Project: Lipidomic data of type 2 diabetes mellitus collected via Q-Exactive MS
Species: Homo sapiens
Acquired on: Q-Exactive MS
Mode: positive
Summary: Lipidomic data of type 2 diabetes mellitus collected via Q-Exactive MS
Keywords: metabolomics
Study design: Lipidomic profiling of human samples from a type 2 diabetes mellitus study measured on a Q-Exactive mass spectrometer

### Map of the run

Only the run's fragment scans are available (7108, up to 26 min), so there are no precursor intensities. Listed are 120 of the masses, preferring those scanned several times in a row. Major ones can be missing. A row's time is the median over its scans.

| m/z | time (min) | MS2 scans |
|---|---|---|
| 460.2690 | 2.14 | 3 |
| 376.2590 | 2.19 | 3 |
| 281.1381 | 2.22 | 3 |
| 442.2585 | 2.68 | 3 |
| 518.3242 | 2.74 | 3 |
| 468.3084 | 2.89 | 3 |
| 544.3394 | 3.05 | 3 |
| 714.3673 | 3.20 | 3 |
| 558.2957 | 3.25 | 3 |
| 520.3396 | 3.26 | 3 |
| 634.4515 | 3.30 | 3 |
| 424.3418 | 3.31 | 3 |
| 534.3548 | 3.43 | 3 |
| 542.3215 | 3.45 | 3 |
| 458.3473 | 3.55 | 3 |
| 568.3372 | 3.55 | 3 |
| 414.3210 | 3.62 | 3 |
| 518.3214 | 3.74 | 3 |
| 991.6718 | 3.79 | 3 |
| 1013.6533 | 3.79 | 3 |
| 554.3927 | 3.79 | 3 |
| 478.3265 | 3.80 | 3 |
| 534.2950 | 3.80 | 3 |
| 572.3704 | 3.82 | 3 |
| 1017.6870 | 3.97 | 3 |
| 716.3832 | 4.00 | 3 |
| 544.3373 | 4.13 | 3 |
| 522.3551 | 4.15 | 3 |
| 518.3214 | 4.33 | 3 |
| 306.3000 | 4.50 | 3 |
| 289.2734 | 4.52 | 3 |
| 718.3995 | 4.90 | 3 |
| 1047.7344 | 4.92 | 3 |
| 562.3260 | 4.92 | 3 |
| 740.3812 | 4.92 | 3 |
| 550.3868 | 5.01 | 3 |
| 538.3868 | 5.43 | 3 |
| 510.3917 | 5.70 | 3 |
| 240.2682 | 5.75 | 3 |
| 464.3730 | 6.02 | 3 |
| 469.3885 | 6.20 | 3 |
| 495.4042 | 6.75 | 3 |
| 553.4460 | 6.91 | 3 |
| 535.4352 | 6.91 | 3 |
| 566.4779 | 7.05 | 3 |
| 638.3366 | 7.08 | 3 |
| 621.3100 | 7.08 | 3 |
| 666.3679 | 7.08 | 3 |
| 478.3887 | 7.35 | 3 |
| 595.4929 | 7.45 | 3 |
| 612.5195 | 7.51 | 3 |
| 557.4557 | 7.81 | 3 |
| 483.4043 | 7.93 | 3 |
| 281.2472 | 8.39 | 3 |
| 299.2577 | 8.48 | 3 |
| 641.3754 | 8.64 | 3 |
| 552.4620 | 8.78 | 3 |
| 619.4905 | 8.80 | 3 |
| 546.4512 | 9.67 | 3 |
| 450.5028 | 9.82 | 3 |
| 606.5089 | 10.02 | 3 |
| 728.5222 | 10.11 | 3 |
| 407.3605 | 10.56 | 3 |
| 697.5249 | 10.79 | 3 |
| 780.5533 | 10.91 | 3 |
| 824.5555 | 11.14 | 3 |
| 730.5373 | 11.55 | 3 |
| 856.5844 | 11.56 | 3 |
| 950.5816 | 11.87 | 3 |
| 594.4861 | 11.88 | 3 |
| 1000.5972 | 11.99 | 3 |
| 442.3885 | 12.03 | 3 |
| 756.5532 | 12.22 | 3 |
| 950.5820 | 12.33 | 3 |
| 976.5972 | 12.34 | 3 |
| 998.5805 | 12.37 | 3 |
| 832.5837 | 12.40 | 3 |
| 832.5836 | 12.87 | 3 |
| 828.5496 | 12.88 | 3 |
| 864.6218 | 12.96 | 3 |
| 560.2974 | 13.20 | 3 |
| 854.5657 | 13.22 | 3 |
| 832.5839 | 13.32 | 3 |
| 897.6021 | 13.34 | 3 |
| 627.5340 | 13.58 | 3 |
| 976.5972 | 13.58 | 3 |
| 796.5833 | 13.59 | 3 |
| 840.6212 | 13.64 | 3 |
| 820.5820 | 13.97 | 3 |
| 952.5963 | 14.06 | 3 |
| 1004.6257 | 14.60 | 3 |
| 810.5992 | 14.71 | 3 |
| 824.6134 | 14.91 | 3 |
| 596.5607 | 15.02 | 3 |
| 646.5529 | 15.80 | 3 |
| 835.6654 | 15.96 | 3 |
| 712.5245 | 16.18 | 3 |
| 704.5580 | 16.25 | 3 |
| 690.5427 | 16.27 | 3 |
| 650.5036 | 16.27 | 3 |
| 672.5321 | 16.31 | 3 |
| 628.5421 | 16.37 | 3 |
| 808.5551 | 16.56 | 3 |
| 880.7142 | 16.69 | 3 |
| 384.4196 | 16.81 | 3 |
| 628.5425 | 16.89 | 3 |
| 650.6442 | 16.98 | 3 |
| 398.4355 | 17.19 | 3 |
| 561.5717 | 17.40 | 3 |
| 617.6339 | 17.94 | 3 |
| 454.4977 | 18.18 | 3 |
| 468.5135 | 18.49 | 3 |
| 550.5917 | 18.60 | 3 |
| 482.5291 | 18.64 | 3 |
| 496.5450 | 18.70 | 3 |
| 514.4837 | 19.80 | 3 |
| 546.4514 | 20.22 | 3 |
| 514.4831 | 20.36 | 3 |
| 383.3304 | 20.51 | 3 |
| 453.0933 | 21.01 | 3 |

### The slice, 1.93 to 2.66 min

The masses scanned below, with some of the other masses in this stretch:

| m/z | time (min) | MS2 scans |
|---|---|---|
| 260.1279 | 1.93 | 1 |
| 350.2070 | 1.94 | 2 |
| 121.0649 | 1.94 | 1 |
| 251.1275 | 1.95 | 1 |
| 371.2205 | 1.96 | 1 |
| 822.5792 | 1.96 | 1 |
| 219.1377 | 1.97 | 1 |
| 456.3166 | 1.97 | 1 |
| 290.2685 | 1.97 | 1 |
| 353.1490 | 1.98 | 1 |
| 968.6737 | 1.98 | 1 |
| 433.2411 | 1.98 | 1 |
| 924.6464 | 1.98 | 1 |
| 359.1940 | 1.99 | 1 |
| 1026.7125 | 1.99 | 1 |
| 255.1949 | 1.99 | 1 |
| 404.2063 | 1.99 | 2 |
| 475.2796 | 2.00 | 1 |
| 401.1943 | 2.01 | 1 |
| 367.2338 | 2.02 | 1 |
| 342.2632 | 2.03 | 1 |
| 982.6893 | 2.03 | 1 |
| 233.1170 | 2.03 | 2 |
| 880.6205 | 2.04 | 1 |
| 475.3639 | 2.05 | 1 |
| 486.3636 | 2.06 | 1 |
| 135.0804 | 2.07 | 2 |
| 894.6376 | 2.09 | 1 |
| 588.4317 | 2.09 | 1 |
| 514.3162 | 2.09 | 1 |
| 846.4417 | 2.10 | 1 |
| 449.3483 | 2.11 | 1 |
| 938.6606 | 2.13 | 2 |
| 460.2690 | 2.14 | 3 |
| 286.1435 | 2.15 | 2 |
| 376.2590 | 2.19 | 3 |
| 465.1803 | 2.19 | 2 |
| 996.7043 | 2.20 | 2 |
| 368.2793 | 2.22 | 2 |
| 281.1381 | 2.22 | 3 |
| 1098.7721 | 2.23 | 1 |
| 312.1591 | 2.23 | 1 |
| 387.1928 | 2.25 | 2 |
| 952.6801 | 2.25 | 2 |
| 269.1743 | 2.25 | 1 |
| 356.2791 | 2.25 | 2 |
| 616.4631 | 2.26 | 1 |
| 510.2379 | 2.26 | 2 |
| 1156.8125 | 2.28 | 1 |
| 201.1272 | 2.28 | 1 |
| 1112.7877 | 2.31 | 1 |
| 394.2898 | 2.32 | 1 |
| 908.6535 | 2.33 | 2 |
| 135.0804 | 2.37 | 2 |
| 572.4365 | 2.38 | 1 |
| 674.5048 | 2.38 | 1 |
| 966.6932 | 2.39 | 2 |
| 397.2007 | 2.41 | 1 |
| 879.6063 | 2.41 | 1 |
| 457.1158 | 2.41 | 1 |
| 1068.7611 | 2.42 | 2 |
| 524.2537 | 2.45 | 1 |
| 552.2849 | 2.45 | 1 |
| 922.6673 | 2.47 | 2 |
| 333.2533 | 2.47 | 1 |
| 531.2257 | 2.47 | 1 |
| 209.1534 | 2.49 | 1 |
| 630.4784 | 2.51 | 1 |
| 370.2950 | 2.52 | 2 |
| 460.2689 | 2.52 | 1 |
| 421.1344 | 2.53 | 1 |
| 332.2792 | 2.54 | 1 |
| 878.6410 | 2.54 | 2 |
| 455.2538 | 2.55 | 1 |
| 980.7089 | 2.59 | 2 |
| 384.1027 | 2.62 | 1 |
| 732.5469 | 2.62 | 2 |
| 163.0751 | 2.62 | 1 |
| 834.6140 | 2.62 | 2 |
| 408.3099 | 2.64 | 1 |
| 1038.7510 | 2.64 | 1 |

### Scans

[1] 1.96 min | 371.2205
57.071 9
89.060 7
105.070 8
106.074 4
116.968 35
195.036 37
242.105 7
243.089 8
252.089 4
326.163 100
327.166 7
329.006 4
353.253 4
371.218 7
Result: Low-mass fragments fit 105.070 C8H9+, 89.060 C4H9O2+. Formula: undetermined. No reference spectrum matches.

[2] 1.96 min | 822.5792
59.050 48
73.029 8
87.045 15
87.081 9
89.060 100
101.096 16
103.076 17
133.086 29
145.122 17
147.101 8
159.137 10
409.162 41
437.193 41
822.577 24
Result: Low-mass fragments fit 145.122 C8H17O2+, 103.076 C5H11O2+, 101.096 C6H13O+, 89.060 C4H9O2+, 87.081 C5H11O+, 87.045 C4H7O2+. Formula: undetermined. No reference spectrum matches.

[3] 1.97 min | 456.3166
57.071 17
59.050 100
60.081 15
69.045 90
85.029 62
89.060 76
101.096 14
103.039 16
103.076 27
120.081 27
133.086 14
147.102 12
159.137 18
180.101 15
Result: Ion formula probably C21H46NO9+. This ion alone may not settle the call.
Fragment ions:
- 57.071 C4H9+
- 59.050 C3H7O+
- 60.081 C3H10N+
- 85.029 C4H5O2+
- 89.060 C4H9O2+
- 101.096 C6H13O+
- 103.039 C4H7O3+
- 103.076 C5H11O2+
- 120.081 C8H10N+
- 133.086 C6H13O3+
- 147.102 C7H15O3+
- 159.137 C9H19O2+

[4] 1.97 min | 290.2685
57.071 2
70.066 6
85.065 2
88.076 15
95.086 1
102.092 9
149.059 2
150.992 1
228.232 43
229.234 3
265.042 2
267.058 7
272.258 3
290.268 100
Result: Composition C16H36NO3+; not identified further.

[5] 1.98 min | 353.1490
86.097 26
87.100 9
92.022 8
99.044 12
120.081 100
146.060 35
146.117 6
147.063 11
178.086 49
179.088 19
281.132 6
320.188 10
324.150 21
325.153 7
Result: Ion formula probably C20H21N2O4+.
Candidates for C20H20N2O4 [M+H]+, with the chance of each:
- COC(=O)C(Cc1ccccc1)NC(=O)Cc1c[nH]c2ccc(O)cc12 (in silico) (10%)
- none of these (90%)
Fragment ions:
- 86.097 C5H12N+
- 99.044 C5H7O2+
- 120.081 C8H10N+
- 146.060 C9H8NO+
- 178.086 C10H12NO2+

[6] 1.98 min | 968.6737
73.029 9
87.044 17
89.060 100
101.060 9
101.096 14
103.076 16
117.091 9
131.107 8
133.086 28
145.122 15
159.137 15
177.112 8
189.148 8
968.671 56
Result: Ion formula probably C46H98NO19+.
Fragment ions:
- 73.029 C3H5O2+
- 87.044 C4H7O2+
- 89.060 C4H9O2+
- 101.060 C5H9O2+
- 101.096 C6H13O+
- 103.076 C5H11O2+
- 117.091 C6H13O2+
- 131.107 C7H15O2+
- 133.086 C6H13O3+
- 145.122 C8H17O2+
- 177.112 C8H17O4+
- 189.148 C10H21O3+
- 968.671 precursor

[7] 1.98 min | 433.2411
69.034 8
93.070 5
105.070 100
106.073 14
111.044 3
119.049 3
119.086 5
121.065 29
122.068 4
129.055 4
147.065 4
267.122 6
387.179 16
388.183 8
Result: C24H34NO6+; most likely C24H30O6 as [M+NH4]+. No structure assigned. The selected precursor is its M+1 isotope peak.

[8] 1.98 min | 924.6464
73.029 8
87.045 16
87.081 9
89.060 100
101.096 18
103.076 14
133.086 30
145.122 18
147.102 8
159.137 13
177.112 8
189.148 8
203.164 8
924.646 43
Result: Ion formula probably C44H94NO18+.
Fragment ions:
- 73.029 C3H5O2+
- 87.045 C4H7O2+
- 87.081 C5H11O+
- 89.060 C4H9O2+
- 101.096 C6H13O+
- 103.076 C5H11O2+
- 133.086 C6H13O3+
- 145.122 C8H17O2+
- 147.102 C7H15O3+
- 159.137 C9H19O2+
- 177.112 C8H17O4+
- 189.148 C10H21O3+
- 203.164 C11H23O3+
- 924.646 precursor

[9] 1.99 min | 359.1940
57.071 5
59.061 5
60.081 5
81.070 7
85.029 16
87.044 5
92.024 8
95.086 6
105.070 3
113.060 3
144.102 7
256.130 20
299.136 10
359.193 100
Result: Low-mass fragments fit 113.060 C6H9O2+, 105.070 C8H9+, 95.086 C7H11+, 87.044 C4H7O2+, 85.029 C4H5O2+, 81.070 C6H9+, 60.081 C3H10N+, 59.061 C2H7N2+. Formula: undetermined. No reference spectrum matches.

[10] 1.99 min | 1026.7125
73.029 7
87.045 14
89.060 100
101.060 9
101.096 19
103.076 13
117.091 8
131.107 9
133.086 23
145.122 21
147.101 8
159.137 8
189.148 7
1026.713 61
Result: Low-mass fragments fit 133.086 C6H13O3+, 131.107 C7H15O2+, 117.091 C6H13O2+, 103.076 C5H11O2+, 101.096 C6H13O+, 101.060 C5H9O2+, 89.060 C4H9O2+, 87.045 C4H7O2+, 73.029 C3H5O2+. Formula: undetermined. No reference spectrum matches.

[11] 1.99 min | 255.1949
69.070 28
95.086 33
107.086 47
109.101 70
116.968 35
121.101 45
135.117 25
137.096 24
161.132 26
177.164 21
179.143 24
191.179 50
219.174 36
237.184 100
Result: Composition C15H27O3+; not identified further.
Fragment ions:
- 69.070 C5H9+
- 95.086 C7H11+
- 107.086 C8H11+
- 109.101 C8H13+
- 121.101 C9H13+
- 135.117 C10H15+
- 137.096 C9H13O+
- 161.132 C12H17+
- 177.164 C13H21+ (C2H6O3 lost)
- 179.143 C12H19O+ (C3H8O2 lost)
- 191.179 C14H23+ (CH2O2 + H2O lost)

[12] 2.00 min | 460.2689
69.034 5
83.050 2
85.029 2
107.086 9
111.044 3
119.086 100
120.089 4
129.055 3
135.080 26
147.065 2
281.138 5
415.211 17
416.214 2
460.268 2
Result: Formula candidates: C26H38NO6+, score 0.90. Under C26H38NO6+: assigned ions: 415.211 C24H31O6+, 281.138 C15H21O5+, 135.080 C9H11O+, 119.086 C9H11+, 107.086 C8H11+, 69.034 C4H5O+. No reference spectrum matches.

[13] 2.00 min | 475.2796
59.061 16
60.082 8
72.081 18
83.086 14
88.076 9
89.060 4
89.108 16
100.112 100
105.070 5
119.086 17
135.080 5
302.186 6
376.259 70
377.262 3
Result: Formula candidates: C26H39N2O6+, score 0.54. Under C26H39N2O6+: assigned product ions: 135.080 C9H11O+, 119.086 C9H11+, 105.070 C8H9+, 100.112 C6H14N+, 89.108 C4H13N2+, 88.076 C4H10NO+, 83.086 C6H11+, 72.081 C4H10N+, 60.082 C3H10N+, 59.061 C2H7N2+. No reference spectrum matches.

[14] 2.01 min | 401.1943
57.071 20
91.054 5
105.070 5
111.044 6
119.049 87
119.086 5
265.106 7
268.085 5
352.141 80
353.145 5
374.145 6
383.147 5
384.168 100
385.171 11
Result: Reads as metal adduct ion.

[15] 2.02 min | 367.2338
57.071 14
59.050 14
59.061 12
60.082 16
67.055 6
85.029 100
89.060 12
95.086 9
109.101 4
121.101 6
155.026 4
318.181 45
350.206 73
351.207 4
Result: Ion formula probably C18H31N4O4+.
Fragment ions:
- 57.071 C4H9+
- 59.050 C3H7O+
- 59.061 C2H7N2+
- 60.082 C3H10N+
- 67.055 C5H7+
- 85.029 C4H5O2+
- 95.086 C7H11+
- 109.101 C8H13+
- 121.101 C9H13+

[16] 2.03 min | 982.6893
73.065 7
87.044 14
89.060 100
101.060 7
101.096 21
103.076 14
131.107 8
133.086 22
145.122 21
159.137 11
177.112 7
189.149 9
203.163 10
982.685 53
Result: Low-mass fragments fit 133.086 C6H13O3+, 131.107 C7H15O2+, 103.076 C5H11O2+, 101.096 C6H13O+, 101.060 C5H9O2+, 89.060 C4H9O2+, 87.044 C4H7O2+, 73.065 C4H9O+. Formula: undetermined. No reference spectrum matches.

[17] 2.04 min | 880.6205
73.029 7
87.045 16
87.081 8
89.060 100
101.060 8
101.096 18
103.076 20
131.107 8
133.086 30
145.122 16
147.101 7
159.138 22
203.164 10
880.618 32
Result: Low-mass fragments fit 133.086 C6H13O3+, 131.107 C7H15O2+, 103.076 C5H11O2+, 101.096 C6H13O+, 101.060 C5H9O2+, 89.060 C4H9O2+, 87.081 C5H11O+, 87.045 C4H7O2+, 73.029 C3H5O2+. Formula: undetermined. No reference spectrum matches.

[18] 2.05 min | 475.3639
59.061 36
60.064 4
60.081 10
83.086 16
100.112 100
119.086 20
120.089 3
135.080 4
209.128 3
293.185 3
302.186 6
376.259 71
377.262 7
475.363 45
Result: Low-mass fragments fit 119.086 C9H11+, 100.112 C6H14N+, 83.086 C6H11+. Formula: undetermined. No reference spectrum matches.

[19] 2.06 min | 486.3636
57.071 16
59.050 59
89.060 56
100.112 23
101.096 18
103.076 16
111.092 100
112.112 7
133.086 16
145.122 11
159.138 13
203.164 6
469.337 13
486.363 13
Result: Ion formula probably C23H52NO9+.
Fragment ions:
- 57.071 C4H9+
- 59.050 C3H7O+
- 89.060 C4H9O2+
- 101.096 C6H13O+
- 103.076 C5H11O2+
- 133.086 C6H13O3+
- 145.122 C8H17O2+
- 159.138 C9H19O2+
- 486.363 precursor

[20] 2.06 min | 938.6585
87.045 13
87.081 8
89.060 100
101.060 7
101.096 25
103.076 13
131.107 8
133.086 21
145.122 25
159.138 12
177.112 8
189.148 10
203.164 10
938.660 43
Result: Ion formula probably C45H96NO18+.
Fragment ions:
- 87.045 C4H7O2+
- 87.081 C5H11O+
- 89.060 C4H9O2+
- 101.060 C5H9O2+
- 101.096 C6H13O+
- 103.076 C5H11O2+
- 131.107 C7H15O2+
- 133.086 C6H13O3+
- 145.122 C8H17O2+
- 159.138 C9H19O2+
- 177.112 C8H17O4+
- 189.148 C10H21O3+
- 203.164 C11H23O3+
- 938.660 precursor

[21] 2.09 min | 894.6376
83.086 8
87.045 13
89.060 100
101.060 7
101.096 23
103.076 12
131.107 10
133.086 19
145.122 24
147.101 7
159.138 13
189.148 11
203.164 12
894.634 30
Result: Ion formula probably C43H92NO17+.
Fragment ions:
- 83.086 C6H11+
- 87.045 C4H7O2+
- 89.060 C4H9O2+
- 101.060 C5H9O2+
- 101.096 C6H13O+
- 103.076 C5H11O2+
- 131.107 C7H15O2+
- 133.086 C6H13O3+
- 145.122 C8H17O2+
- 147.101 C7H15O3+
- 159.138 C9H19O2+
- 189.148 C10H21O3+
- 203.164 C11H23O3+
- 894.634 precursor

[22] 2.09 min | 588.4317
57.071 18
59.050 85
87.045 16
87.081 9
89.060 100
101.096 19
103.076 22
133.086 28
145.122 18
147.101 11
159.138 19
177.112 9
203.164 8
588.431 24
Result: C28H62NO11+; most likely C28H58O11 as [M+NH4]+. No structure assigned. Class: Organooxygen compounds.
Candidates for C28H58O11 [M+NH4]+, with the chance of each:
- CCCCOCCOCCOCCOCCOCCOCCOCCOCCOCCOCCOCCCC (22%)
- none of these (78%)
Fragment ions:
- 57.071 C4H9+
- 59.050 C3H7O+
- 87.045 C4H7O2+
- 87.081 C5H11O+
- 89.060 C4H9O2+
- 101.096 C6H13O+
- 103.076 C5H11O2+
- 133.086 C6H13O3+
- 145.122 C8H17O2+
- 147.101 C7H15O3+
- 159.138 C9H19O2+
- 177.112 C8H17O4+
- 588.431 precursor

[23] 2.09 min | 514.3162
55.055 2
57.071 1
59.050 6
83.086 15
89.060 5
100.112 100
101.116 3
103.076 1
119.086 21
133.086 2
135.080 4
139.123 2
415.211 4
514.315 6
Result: Ion formula probably C30H44NO6+.
Fragment ions:
- 59.050 C3H7O+
- 83.086 C6H11+
- 100.112 C6H14N+
- 119.086 C9H11+
- 514.315 precursor

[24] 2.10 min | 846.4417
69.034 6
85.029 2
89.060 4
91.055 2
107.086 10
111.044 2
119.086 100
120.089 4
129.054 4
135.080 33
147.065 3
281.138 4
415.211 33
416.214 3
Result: C48H64NO12+; most likely C24H30O6 as [2M+NH4]+. No structure assigned. This ion alone may not settle the call.
Fragment ions:
- 69.034 C4H5O+
- 107.086 C8H11+
- 119.086 C9H11+
- 135.080 C9H11O+

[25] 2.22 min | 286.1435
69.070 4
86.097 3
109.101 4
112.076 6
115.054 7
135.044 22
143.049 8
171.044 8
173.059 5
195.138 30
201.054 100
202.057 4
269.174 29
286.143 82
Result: Composition C17H20NO3+; not identified further.
Fragment ions:
- 69.070 C5H9+
- 112.076 C6H10NO+
- 115.054 C9H7+
- 135.044 C8H7O2+
- 143.049 C10H7O+
- 171.044 C11H7O2+
- 201.054 C12H9O3+ (C5H11N lost)
- 286.143 precursor

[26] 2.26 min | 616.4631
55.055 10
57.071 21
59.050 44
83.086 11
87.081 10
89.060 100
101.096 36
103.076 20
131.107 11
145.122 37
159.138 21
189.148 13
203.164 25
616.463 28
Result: C30H66NO11+; most likely C30H62O11 as [M+NH4]+. No structure assigned. Class: Organooxygen compounds.
Fragment ions:
- 55.055 C4H7+
- 57.071 C4H9+
- 59.050 C3H7O+
- 83.086 C6H11+
- 87.081 C5H11O+
- 89.060 C4H9O2+
- 101.096 C6H13O+
- 103.076 C5H11O2+
- 131.107 C7H15O2+
- 145.122 C8H17O2+
- 159.138 C9H19O2+
- 189.148 C10H21O3+
- 203.164 C11H23O3+
- 616.463 precursor

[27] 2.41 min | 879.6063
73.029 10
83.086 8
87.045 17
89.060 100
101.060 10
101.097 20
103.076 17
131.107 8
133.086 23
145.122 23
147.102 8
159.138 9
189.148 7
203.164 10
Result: Low-mass fragments fit 147.102 C7H15O3+, 133.086 C6H13O3+, 131.107 C7H15O2+, 103.076 C5H11O2+, 101.097 C6H13O+, 101.060 C5H9O2+, 89.060 C4H9O2+, 87.045 C4H7O2+, 73.029 C3H5O2+. Formula: undetermined. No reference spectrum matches.

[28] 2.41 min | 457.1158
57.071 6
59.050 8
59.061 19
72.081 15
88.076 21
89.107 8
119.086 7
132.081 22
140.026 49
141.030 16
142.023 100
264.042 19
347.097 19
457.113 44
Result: Low-mass fragments fit 132.081 C9H10N+, 119.086 C9H11+, 89.107 C4H13N2+, 88.076 C4H10NO+, 72.081 C4H10N+. Formula: undetermined. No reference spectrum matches.

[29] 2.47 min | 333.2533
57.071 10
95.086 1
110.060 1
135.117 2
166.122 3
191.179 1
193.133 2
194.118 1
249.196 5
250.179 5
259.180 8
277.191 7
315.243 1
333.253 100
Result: C20H33N2O2+; most likely C20H32N2O2 as [M+H]+. No structure assigned.
Candidates for C20H32N2O2 [M+H]+, with the chance of each:
- CC(C)(C)C(=O)Nc1cc(NC(=O)C(C)(C)C)cc(C(C)(C)C)c1 (in silico) (20%)
- none of these (80%)
Fragment ions:
- 57.071 C4H9+
- 95.086 C7H11+
- 110.060 C6H8NO+
- 135.117 C10H15+
- 166.122 C10H16NO+
- 193.133 C11H17N2O+
- 194.118 C11H16NO2+
- 259.180 C16H23N2O+ (C4H10O lost)
- 277.191 C16H25N2O2+ (C4H8 lost)
- 315.243 C20H31N2O+ (H2O lost)
- 333.253 precursor

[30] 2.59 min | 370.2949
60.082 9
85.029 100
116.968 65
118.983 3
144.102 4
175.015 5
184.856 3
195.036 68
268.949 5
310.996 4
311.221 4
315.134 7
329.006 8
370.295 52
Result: Composition C21H40NO4+; not identified further. This scan alone may not settle the call.

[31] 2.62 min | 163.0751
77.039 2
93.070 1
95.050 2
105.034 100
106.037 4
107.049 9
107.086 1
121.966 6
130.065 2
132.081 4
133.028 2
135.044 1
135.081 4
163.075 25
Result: Composition C10H11O2+; not identified further.
Fragment ions:
- 105.034 C7H5O+ (C3H6O lost)
- 107.049 C7H7O+ (C3H4O lost)
- 163.075 precursor

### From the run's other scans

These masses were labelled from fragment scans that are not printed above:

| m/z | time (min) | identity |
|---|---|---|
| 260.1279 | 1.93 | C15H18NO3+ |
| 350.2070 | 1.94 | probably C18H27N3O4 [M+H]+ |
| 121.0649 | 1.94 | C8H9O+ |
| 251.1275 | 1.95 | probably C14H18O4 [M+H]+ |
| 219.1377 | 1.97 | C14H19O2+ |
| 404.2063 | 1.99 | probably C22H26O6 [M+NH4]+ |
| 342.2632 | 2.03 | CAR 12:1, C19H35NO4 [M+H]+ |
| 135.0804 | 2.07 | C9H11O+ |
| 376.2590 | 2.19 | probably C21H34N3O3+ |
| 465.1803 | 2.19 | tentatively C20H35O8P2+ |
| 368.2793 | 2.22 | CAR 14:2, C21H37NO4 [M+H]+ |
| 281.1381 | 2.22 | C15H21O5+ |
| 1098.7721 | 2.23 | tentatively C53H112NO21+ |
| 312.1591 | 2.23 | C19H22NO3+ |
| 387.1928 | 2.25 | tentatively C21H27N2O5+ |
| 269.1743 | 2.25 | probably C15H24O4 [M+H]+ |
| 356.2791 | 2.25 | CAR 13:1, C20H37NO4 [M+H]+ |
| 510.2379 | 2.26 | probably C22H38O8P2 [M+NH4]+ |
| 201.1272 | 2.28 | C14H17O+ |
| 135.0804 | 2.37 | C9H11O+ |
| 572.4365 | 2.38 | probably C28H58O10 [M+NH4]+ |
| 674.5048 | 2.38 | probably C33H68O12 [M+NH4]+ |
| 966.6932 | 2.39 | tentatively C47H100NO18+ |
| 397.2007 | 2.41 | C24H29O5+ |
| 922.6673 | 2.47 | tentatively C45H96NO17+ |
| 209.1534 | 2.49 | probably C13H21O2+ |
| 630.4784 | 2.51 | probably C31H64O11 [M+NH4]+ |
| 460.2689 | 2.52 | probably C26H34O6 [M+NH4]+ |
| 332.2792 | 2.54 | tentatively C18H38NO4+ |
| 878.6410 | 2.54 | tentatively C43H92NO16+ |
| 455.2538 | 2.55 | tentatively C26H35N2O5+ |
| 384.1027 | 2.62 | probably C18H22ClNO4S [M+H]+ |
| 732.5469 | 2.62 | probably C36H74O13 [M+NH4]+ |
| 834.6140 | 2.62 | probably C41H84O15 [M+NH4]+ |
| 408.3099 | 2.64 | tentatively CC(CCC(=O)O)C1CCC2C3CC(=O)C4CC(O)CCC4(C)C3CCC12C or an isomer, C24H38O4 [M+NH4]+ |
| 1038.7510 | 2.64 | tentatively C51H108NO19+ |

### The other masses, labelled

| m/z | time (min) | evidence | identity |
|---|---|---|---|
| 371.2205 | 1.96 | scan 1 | unassigned |
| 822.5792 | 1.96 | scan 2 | unassigned |
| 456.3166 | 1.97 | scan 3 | tentatively C21H46NO9+ |
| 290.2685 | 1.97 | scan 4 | probably C16H36NO3+ |
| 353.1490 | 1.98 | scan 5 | tentatively C20H21N2O4+ |
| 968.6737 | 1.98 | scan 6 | tentatively C46H98NO19+ |
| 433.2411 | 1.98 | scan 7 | perhaps an isotope peak of C24H34NO6+ |
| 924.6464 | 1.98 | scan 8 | tentatively C44H94NO18+ |
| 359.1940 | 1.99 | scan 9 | unassigned |
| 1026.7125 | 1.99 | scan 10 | unassigned |
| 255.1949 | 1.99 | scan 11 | C15H27O3+ |
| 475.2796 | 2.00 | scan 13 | unassigned |
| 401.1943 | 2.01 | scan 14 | probably a metal adduct ion |
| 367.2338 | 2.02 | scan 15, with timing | probably [M+NH4]+ of the molecule that gives 350.2070 (C18H27N3O4) |
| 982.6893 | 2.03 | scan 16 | unassigned |
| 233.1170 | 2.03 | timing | probably [M+H-H2O]+ of the molecule that gives 251.1275 (C14H18O4) |
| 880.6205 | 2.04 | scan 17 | unassigned |
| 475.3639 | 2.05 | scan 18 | unassigned |
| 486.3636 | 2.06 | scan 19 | tentatively C23H52NO9+ |
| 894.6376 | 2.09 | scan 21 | tentatively C43H92NO17+ |
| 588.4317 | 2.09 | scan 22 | probably C28H58O11 [M+NH4]+ |
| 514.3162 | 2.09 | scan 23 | tentatively C30H44NO6+ |
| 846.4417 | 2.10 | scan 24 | probably C24H30O6 [2M+NH4]+ |
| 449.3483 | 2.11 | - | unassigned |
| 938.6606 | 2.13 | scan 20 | tentatively C45H96NO18+ |
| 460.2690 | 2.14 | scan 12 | unassigned |
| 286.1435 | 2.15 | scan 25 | C17H20NO3+ |
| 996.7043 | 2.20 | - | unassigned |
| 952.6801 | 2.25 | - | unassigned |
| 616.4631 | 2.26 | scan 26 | probably C30H62O11 [M+NH4]+ |
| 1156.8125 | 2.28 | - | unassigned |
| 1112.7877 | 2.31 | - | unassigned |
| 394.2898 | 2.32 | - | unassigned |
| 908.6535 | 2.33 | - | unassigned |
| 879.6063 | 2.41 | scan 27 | unassigned |
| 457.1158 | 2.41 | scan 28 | unassigned |
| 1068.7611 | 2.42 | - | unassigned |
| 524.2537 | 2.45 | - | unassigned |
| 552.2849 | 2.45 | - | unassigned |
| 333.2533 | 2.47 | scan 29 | probably C20H32N2O2 [M+H]+ |
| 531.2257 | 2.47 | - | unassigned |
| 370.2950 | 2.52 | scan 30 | probably C21H40NO4+ |
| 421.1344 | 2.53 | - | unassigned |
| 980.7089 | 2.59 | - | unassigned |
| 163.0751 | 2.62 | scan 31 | C10H11O2+ |

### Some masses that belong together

- At 1.94 min, 2 masses probably come from one molecule, C18H27N3O4: 350.2070 [M+H]+ and 367.2338 [M+NH4]+.
- At 1.95 min, 2 masses probably come from one molecule, C14H18O4: 251.1275 [M+H]+ and 233.1170 [M+H-H2O]+.